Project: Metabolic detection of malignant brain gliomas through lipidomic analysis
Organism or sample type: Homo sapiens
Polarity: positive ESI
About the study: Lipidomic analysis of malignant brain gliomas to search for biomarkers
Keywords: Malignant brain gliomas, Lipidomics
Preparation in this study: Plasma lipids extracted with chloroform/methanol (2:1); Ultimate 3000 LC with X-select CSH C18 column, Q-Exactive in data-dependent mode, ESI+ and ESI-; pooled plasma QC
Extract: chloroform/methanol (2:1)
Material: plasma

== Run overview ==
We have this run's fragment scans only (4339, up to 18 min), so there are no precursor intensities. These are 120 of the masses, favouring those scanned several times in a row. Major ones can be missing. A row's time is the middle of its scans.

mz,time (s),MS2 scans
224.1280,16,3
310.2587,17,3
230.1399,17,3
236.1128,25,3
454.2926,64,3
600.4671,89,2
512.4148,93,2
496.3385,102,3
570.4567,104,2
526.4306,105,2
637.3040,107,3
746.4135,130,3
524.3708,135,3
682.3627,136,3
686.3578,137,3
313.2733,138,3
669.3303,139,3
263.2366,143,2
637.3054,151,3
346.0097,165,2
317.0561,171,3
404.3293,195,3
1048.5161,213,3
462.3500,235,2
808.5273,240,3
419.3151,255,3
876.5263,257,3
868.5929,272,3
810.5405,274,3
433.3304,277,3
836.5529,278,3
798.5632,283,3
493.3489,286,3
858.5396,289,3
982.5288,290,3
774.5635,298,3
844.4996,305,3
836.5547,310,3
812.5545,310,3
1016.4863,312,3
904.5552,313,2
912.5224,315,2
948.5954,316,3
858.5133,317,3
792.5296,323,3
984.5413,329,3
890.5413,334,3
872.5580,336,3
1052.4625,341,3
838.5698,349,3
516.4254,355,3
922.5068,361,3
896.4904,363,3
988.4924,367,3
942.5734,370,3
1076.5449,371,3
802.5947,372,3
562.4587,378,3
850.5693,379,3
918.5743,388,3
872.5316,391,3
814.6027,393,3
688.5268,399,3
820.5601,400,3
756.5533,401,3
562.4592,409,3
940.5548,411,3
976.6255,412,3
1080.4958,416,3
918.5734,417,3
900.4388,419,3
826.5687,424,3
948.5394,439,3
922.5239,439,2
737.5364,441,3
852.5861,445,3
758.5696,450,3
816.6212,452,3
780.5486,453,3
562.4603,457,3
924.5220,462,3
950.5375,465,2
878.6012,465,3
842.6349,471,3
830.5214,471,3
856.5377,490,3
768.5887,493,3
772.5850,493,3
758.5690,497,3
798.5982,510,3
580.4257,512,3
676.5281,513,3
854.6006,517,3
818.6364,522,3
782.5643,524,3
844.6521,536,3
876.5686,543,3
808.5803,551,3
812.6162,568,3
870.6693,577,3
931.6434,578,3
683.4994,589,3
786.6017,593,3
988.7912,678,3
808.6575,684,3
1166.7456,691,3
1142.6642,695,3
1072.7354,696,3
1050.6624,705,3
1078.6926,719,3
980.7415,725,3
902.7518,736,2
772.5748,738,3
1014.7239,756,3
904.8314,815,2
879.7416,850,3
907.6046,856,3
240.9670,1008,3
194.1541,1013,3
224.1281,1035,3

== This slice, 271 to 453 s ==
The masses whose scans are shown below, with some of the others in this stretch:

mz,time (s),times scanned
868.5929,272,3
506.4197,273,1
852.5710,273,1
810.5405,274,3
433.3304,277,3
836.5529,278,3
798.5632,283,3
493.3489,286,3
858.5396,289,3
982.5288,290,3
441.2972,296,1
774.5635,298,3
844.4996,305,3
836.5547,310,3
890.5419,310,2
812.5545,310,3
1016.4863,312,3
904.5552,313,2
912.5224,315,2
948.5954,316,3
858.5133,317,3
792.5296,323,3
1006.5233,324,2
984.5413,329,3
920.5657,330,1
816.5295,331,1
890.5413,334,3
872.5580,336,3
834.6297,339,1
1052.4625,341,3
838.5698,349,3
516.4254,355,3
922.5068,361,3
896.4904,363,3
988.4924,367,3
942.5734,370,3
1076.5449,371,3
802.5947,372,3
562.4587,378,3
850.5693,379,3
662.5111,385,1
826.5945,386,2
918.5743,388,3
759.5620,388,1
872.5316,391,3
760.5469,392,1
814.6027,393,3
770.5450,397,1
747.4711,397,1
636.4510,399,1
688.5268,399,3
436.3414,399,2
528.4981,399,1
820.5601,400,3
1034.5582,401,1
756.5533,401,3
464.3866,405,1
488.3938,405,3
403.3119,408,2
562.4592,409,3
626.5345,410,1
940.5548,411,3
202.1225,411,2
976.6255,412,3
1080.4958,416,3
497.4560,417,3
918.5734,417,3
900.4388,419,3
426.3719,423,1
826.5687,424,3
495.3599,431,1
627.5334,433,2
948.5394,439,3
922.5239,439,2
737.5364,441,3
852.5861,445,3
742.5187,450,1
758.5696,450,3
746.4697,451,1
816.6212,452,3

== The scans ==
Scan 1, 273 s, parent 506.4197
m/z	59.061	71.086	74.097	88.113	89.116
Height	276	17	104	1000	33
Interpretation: Formula candidates: C32H52N5+ 0.11. Small ions: 88.113 C5H14N+, 74.097 C4H12N+, 59.061 C2H7N2+.

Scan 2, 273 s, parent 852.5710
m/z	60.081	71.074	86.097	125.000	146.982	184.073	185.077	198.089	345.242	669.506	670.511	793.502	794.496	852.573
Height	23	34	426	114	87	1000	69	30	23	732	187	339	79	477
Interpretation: Ion formula C45H84NNaO10P+; adduct and structure open. Class: Glycerophospholipids.
Peak formulas, by exact mass: 86.097: C5H12N+; 146.982: C2H5NaO4P+; 793.502: C42H75NaO10P+ loss of C3H9N; 794.496: C41H74NNaO10P+ loss of C4H10; 852.573: C45H84NNaO10P+ (precursor)

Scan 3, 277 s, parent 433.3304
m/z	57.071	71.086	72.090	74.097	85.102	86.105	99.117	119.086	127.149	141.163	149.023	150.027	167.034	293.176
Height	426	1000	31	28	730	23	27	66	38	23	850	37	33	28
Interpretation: C27H45O4+; most likely C27H44O4 as [M+H]+. No structure assigned. Class: Benzene and substituted derivatives.
Peak formulas, by exact mass: 57.071: C4H9+; 71.086: C5H11+; 85.102: C6H13+; 119.086: C9H11+; 149.023: C8H5O3+
Ranked candidates for C27H44O4 [M+H]+: CC(C)CCCCCCCOC(=O)c1ccccc1C(=O)OCCCCCCC(C)C (14%); 2-O-decyl 1-O-nonyl benzene-1,2-dicarboxylate, CCCCCCCCCCOC(=O)c1ccccc1C(=O)OCCCCCCCCC (9%); something else (77%)

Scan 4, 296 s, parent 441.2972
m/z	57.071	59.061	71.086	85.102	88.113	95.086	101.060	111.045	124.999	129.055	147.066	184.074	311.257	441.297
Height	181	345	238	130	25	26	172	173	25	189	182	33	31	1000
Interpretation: C26H42NaO4+; most likely C26H42O4 as [M+Na]+. No structure assigned. Class: Benzene and substituted derivatives. This ion alone may not settle the call.
Peak formulas, by exact mass: 57.071: C4H9+; 71.086: C5H11+; 85.102: C6H13+; 95.086: C7H11+; 101.060: C5H9O2+; 111.045: C6H7O2+; 129.055: C6H9O3+; 147.066: C6H11O4+; 441.297: C26H42NaO4+ (precursor)

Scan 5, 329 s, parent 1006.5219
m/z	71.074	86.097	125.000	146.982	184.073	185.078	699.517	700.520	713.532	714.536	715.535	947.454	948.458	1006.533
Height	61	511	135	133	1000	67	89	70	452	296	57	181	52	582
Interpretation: Neutral losses: C3H9N to 947.454. Small ions: 86.097 C5H12N+.

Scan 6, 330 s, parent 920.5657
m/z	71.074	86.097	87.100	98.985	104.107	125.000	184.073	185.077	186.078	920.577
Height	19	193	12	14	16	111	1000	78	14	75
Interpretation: Best ion formula, uncertain: C50H83NO12P+. Class: Glycerophospholipids.
Peak formulas, by exact mass: 86.097: C5H12N+; 125.000: C2H6O4P+; 920.577: C50H83NO12P+ (precursor)
Ranked candidates: CCC=CCC=CCC=CCC=CCC=CCC=CCCC(=O)OCC(COP(=O)(O)OCC[N+](C)(C)C)OC(=O)CCCC=CCC1C(O)CC(O)OC1C=CC(O)CCCCC as [M+H]+ (5%); CCC=CCC=CCC=CCC=CCC=CCC=CCCC(=O)OCC(COP(=O)(O)OCC[N+](C)(C)C)OC(=O)CCCCC(=O)CC1C(O)CC(O)C1C=CC(O)CCCCC as [M+H]+ (4%); CCC=CCC=CCC=CCC=CCC=CCC=CCCC(=O)OC(COC(=O)CCCC=CCC1C(O)CC(O)OC1C=CC(O)CCCCC)COP(=O)([O-])OCC[N+](C)(C)C as [M+H]+ (3%); something else (88%)

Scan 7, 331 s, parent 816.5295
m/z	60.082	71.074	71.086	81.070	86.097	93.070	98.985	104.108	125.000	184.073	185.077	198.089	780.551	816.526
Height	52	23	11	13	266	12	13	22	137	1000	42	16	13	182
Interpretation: Small ions: 86.097 C5H12N+, 60.082 C3H10N+.

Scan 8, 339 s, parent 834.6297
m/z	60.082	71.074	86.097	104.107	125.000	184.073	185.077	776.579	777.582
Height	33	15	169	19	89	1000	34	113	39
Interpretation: C49H89NO7P+; most likely C49H88NO7P as [M+H]+. No structure assigned.
Peak formulas, by exact mass: 86.097: C5H12N+; 125.000: C2H6O4P+

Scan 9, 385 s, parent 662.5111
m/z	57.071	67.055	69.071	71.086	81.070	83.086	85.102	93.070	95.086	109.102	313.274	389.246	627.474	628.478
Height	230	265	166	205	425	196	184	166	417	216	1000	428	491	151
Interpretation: Formula candidates: C36H73NO7P+ 0.78. If right, neutral C36H72NO7P, [M+H]+. Under C36H73NO7P+: assigned ions: 627.474 C36H68O6P+, 389.246 C20H38O5P+, 313.274 C19H37O3+, 109.102 C8H13+, 95.086 C7H11+, 93.070 C7H9+, 85.102 C6H13+, 83.086 C6H11+, 81.070 C6H9+, 71.086 C5H11+, 69.071 C5H9+, 67.055 C5H7+, 57.071 C4H9+. Neutral losses: H2O + NH3 to 627.474.

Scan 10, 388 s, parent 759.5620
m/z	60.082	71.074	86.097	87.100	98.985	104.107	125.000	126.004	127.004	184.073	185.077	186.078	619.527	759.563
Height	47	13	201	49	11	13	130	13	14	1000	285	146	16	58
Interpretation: Best ion formula, uncertain: C39H81N2NaO8P+. This ion alone may not settle the call.
Peak formulas, by exact mass: 60.082: C3H10N+; 86.097: C5H12N+; 759.563: C39H81N2NaO8P+ (precursor)

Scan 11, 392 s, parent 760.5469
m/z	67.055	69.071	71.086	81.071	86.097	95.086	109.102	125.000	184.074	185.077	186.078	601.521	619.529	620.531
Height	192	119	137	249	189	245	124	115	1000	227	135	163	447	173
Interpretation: Ion formula C41H79NO9P+; adduct and structure open. Class: Glycerophospholipids.
Peak formulas, by exact mass: 67.055: C5H7+; 69.071: C5H9+; 71.086: C5H11+; 81.071: C6H9+; 86.097: C5H12N+; 95.086: C7H11+; 109.102: C8H13+; 125.000: C2H6O4P+; 601.521: C39H69O4+; 619.529: C39H71O5+ loss of C2H8NO4P

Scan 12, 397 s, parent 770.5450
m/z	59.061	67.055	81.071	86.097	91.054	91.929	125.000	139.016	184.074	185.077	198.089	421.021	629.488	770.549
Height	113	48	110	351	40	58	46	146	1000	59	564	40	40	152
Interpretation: Small ions: 86.097 C5H12N+, 81.071 C6H9+, 59.061 C2H7N2+.

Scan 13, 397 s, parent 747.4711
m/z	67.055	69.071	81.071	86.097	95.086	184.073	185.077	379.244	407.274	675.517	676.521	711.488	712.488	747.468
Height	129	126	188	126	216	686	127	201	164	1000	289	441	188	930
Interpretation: Small ions: 95.086 C7H11+, 86.097 C5H12N+, 81.071 C6H9+, 69.071 C5H9+, 67.055 C5H7+.

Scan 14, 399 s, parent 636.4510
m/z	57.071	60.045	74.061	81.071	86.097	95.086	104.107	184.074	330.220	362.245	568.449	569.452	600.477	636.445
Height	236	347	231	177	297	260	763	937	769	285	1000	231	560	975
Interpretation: Neutral losses: HCl to 600.477. Small ions: 104.107 C5H14NO+, 95.086 C7H11+, 86.097 C5H12N+, 81.071 C6H9+, 74.061 C3H8NO+, 60.045 C2H6NO+, 57.071 C4H9+.

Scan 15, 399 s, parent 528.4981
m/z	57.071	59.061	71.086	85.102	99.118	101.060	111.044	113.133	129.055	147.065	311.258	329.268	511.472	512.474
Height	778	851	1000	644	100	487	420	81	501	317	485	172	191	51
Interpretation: C32H66NO4+; most likely C32H62O4 as [M+NH4]+. No structure assigned. Class: Fatty Acyls.
Peak formulas, by exact mass: 57.071: C4H9+; 71.086: C5H11+; 85.102: C6H13+; 99.118: C7H15+; 101.060: C5H9O2+; 111.044: C6H7O2+; 113.133: C8H17+; 129.055: C6H9O3+; 147.065: C6H11O4+; 329.268: C19H37O4+ loss of C13H29N; 511.472: C32H63O4+ loss of NH3
Ranked candidates for C32H62O4 [M+NH4]+: bis(11-methyldodecyl) hexanedioate, CC(C)CCCCCCCCCCOC(=O)CCCCC(=O)OCCCCCCCCCCC(C)C (16%); ditridecyl hexanedioate, CCCCCCCCCCCCCOC(=O)CCCCC(=O)OCCCCCCCCCCCCC (12%); something else (72%)

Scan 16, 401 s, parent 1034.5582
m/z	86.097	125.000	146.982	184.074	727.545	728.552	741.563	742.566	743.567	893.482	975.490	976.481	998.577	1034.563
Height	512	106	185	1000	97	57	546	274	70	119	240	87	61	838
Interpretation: Neutral losses: C3H9N to 975.490. Small ions: 86.097 C5H12N+.

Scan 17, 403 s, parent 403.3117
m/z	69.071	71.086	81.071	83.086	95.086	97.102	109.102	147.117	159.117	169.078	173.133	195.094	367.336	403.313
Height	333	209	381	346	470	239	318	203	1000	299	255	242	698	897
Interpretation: Formula candidates: C27H44Cl+ 0.09. Neutral losses: HCl to 367.336. Small ions: 173.133 C13H17+, 159.117 C12H15+, 147.117 C11H15+, 109.102 C8H13+, 97.102 C7H13+, 95.086 C7H11+, 83.086 C6H11+, 81.071 C6H9+, 71.086 C5H11+, 69.071 C5H9+.

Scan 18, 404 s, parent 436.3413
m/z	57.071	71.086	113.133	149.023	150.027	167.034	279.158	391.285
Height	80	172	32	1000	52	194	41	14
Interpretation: C26H46NO4+; most likely C26H42O4 as [M+NH4]+. No structure assigned. Class: Benzene and substituted derivatives.
Peak formulas, by exact mass: 57.071: C4H9+; 71.086: C5H11+; 149.023: C8H5O3+; 167.034: C8H7O4+; 279.158: C16H23O4+ loss of C10H23N
Ranked candidates for C26H42O4 [M+NH4]+: Dinonyl phthalate, CCCCCCCCCOC(=O)c1ccccc1C(=O)OCCCCCCCCC (11%); Octyl decyl phthalate, CCCCCCCCCCOC(=O)c1ccccc1C(=O)OCCCCCCCC (5%); 1-O-heptyl 2-O-undecyl benzene-1,2-dicarboxylate, CCCCCCCCCCCOC(=O)c1ccccc1C(=O)OCCCCCCC (4%); bis(2-ethylheptyl) benzene-1,2-dicarboxylate, CCCCCC(CC)COC(=O)c1ccccc1C(=O)OCC(CC)CCCCC (3%); something else (77%)

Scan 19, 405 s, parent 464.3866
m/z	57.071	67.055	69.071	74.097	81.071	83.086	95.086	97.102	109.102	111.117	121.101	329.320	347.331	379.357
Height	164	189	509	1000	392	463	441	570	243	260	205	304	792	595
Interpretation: Small ions: 121.101 C9H13+, 111.117 C8H15+, 109.102 C8H13+, 97.102 C7H13+, 95.086 C7H11+, 83.086 C6H11+, 81.071 C6H9+, 74.097 C4H12N+, 69.071 C5H9+, 67.055 C5H7+, 57.071 C4H9+.

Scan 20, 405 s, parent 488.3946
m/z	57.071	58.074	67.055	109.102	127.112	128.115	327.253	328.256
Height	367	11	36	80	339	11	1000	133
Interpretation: Best ion formula, uncertain: C27H54NO6+.
Peak formulas, by exact mass: 57.071: C4H9+; 109.102: C8H13+; 127.112: C8H15O+; 327.253: C19H35O4+ loss of C8H19NO2

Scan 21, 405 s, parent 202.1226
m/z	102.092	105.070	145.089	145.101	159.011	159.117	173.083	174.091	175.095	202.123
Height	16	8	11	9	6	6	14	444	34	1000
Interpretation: [M+H]+ of C13H15NO; best candidate, uncertain: 6-ethoxy-2,4-dimethylquinoline, CCOc1ccc2nc(C)cc(C)c2c1.
Peak formulas, by exact mass: 174.091: C11H12NO+ loss of C2H4; 202.123: C13H16NO+ (precursor)
Ranked candidates for C13H15NO [M+H]+: 6-ethoxy-2,4-dimethylquinoline, CCOc1ccc2nc(C)cc(C)c2c1 (66%); something else (34%)

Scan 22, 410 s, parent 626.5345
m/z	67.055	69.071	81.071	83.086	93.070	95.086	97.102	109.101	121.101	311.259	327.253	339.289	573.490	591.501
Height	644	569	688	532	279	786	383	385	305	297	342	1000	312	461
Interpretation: Best ion formula, uncertain: C37H72NO6+.
Peak formulas, by exact mass: 67.055: C5H7+; 69.071: C5H9+; 81.071: C6H9+; 83.086: C6H11+; 93.070: C7H9+; 95.086: C7H11+; 97.102: C7H13+; 109.101: C8H13+; 121.101: C9H13+; 311.259: C19H35O3+; 327.253: C19H35O4+; 339.289: C21H39O3+; 573.490: C37H65O4+ loss of 2 H2O + NH3; 591.501: C37H67O5+ loss of H2O + NH3

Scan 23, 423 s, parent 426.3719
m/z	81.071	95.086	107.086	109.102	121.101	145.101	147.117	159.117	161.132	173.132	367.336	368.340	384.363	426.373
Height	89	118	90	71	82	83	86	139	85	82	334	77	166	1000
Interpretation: Best ion formula, uncertain: C29H48NO+. Class: Steroids and steroid derivatives.
Peak formulas, by exact mass: 81.071: C6H9+; 95.086: C7H11+; 107.086: C8H11+; 109.102: C8H13+; 121.101: C9H13+; 145.101: C11H13+; 147.117: C11H15+; 159.117: C12H15+; 161.132: C12H17+; 173.132: C13H17+; 367.336: C27H43+ loss of C2H5NO; 384.363: C27H46N+ loss of C2H2O; 426.373: C29H48NO+ (precursor)
Ranked candidates: CC(=O)NC1CCC2(C)C(=CC=C3C2CCC2(C)C3CCC2C(C)CCCC(C)C)C1 as [M+H]+ (7%); CC(=O)NC1CC2C3CCC(C(C)CCCC(C)C)C3(C)CCC2C2(C)CCC(O)CC12O as [M+H-2H2O]+ (4%); something else (89%)

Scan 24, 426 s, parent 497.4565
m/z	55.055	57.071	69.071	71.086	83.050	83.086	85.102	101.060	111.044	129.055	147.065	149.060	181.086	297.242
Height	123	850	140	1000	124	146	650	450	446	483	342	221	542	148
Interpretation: Best ion formula, uncertain: C31H61O4+.
Peak formulas, by exact mass: 55.055: C4H7+; 57.071: C4H9+; 69.071: C5H9+; 71.086: C5H11+; 83.050: C5H7O+; 83.086: C6H11+; 85.102: C6H13+; 101.060: C5H9O2+; 111.044: C6H7O2+; 129.055: C6H9O3+; 147.065: C6H11O4+; 297.242: C18H33O3+

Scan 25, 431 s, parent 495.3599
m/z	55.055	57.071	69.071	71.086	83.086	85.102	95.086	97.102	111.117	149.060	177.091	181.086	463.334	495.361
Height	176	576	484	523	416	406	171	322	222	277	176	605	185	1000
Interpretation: Formula candidates: C29H52O4P+ 0.79. If right, neutral C29H51O4P, [M+H]+. Under C29H52O4P+: assigned ions: 463.334 C28H48O3P+, 111.117 C8H15+, 97.102 C7H13+, 95.086 C7H11+, 85.102 C6H13+, 83.086 C6H11+, 71.086 C5H11+, 69.071 C5H9+, 57.071 C4H9+, 55.055 C4H7+. Neutral losses: CH4O to 463.334.

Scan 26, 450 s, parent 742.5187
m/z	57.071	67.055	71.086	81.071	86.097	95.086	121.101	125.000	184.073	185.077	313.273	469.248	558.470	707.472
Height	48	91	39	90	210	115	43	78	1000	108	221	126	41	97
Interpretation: Small ions: 95.086 C7H11+, 86.097 C5H12N+, 81.071 C6H9+, 67.055 C5H7+.

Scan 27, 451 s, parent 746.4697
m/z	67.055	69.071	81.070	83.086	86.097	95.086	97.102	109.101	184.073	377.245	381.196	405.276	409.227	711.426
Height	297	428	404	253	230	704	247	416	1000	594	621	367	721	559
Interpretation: Small ions: 109.101 C8H13+, 97.102 C7H13+, 95.086 C7H11+, 86.097 C5H12N+, 83.086 C6H11+, 81.070 C6H9+, 69.071 C5H9+, 67.055 C5H7+.

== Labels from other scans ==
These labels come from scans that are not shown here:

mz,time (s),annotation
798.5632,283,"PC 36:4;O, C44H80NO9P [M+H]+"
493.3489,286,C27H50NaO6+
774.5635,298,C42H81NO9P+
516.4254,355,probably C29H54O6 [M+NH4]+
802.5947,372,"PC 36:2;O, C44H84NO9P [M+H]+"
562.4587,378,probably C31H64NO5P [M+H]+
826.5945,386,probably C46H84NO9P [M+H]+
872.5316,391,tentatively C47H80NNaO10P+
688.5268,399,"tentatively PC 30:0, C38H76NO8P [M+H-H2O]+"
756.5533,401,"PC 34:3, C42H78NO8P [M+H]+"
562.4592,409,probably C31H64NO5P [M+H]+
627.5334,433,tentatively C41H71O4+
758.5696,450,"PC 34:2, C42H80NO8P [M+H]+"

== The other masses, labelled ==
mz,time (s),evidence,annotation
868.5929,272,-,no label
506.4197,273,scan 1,no label
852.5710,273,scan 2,C45H84NNaO10P+
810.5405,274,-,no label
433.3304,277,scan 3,probably C27H44O4 [M+H]+
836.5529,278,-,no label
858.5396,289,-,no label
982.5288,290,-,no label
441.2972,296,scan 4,probably C26H42O4 [M+Na]+
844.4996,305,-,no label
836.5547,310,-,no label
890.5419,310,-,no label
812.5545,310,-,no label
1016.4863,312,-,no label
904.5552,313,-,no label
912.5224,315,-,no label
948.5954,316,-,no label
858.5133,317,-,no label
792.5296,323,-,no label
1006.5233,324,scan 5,no label
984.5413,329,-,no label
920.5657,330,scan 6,tentatively C50H83NO12P+
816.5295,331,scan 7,no label
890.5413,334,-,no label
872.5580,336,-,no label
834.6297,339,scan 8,probably C49H88NO7P [M+H]+
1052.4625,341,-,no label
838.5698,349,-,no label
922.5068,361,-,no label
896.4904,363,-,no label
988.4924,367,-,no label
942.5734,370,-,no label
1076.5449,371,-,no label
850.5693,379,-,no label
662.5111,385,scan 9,no label
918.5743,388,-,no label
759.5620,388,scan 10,tentatively C39H81N2NaO8P+
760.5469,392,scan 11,C41H79NO9P+
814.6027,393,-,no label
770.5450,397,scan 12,no label
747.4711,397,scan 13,no label
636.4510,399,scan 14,no label
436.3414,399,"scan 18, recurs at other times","probably C26H42O4 [M+NH4]+ (perhaps background, or a peak's tail)"
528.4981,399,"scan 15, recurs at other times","probably C32H62O4 [M+NH4]+ (perhaps background, or a peak's tail)"
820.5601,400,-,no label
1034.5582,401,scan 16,no label
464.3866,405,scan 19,no label
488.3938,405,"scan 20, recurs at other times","tentatively C27H54NO6+ (perhaps background, or a peak's tail)"
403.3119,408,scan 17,no label
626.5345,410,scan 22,tentatively C37H72NO6+
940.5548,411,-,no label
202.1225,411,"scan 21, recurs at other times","tentatively 6-ethoxy-2,4-dimethylquinoline, C13H15NO [M+H]+ (perhaps background, or a peak's tail)"
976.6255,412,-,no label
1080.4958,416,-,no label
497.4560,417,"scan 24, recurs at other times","tentatively C31H61O4+ (perhaps background, or a peak's tail)"
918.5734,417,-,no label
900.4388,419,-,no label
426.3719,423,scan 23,tentatively C29H48NO+
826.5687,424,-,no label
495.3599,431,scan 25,no label
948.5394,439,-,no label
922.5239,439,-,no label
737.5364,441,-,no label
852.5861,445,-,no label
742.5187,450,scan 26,no label
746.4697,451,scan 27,no label
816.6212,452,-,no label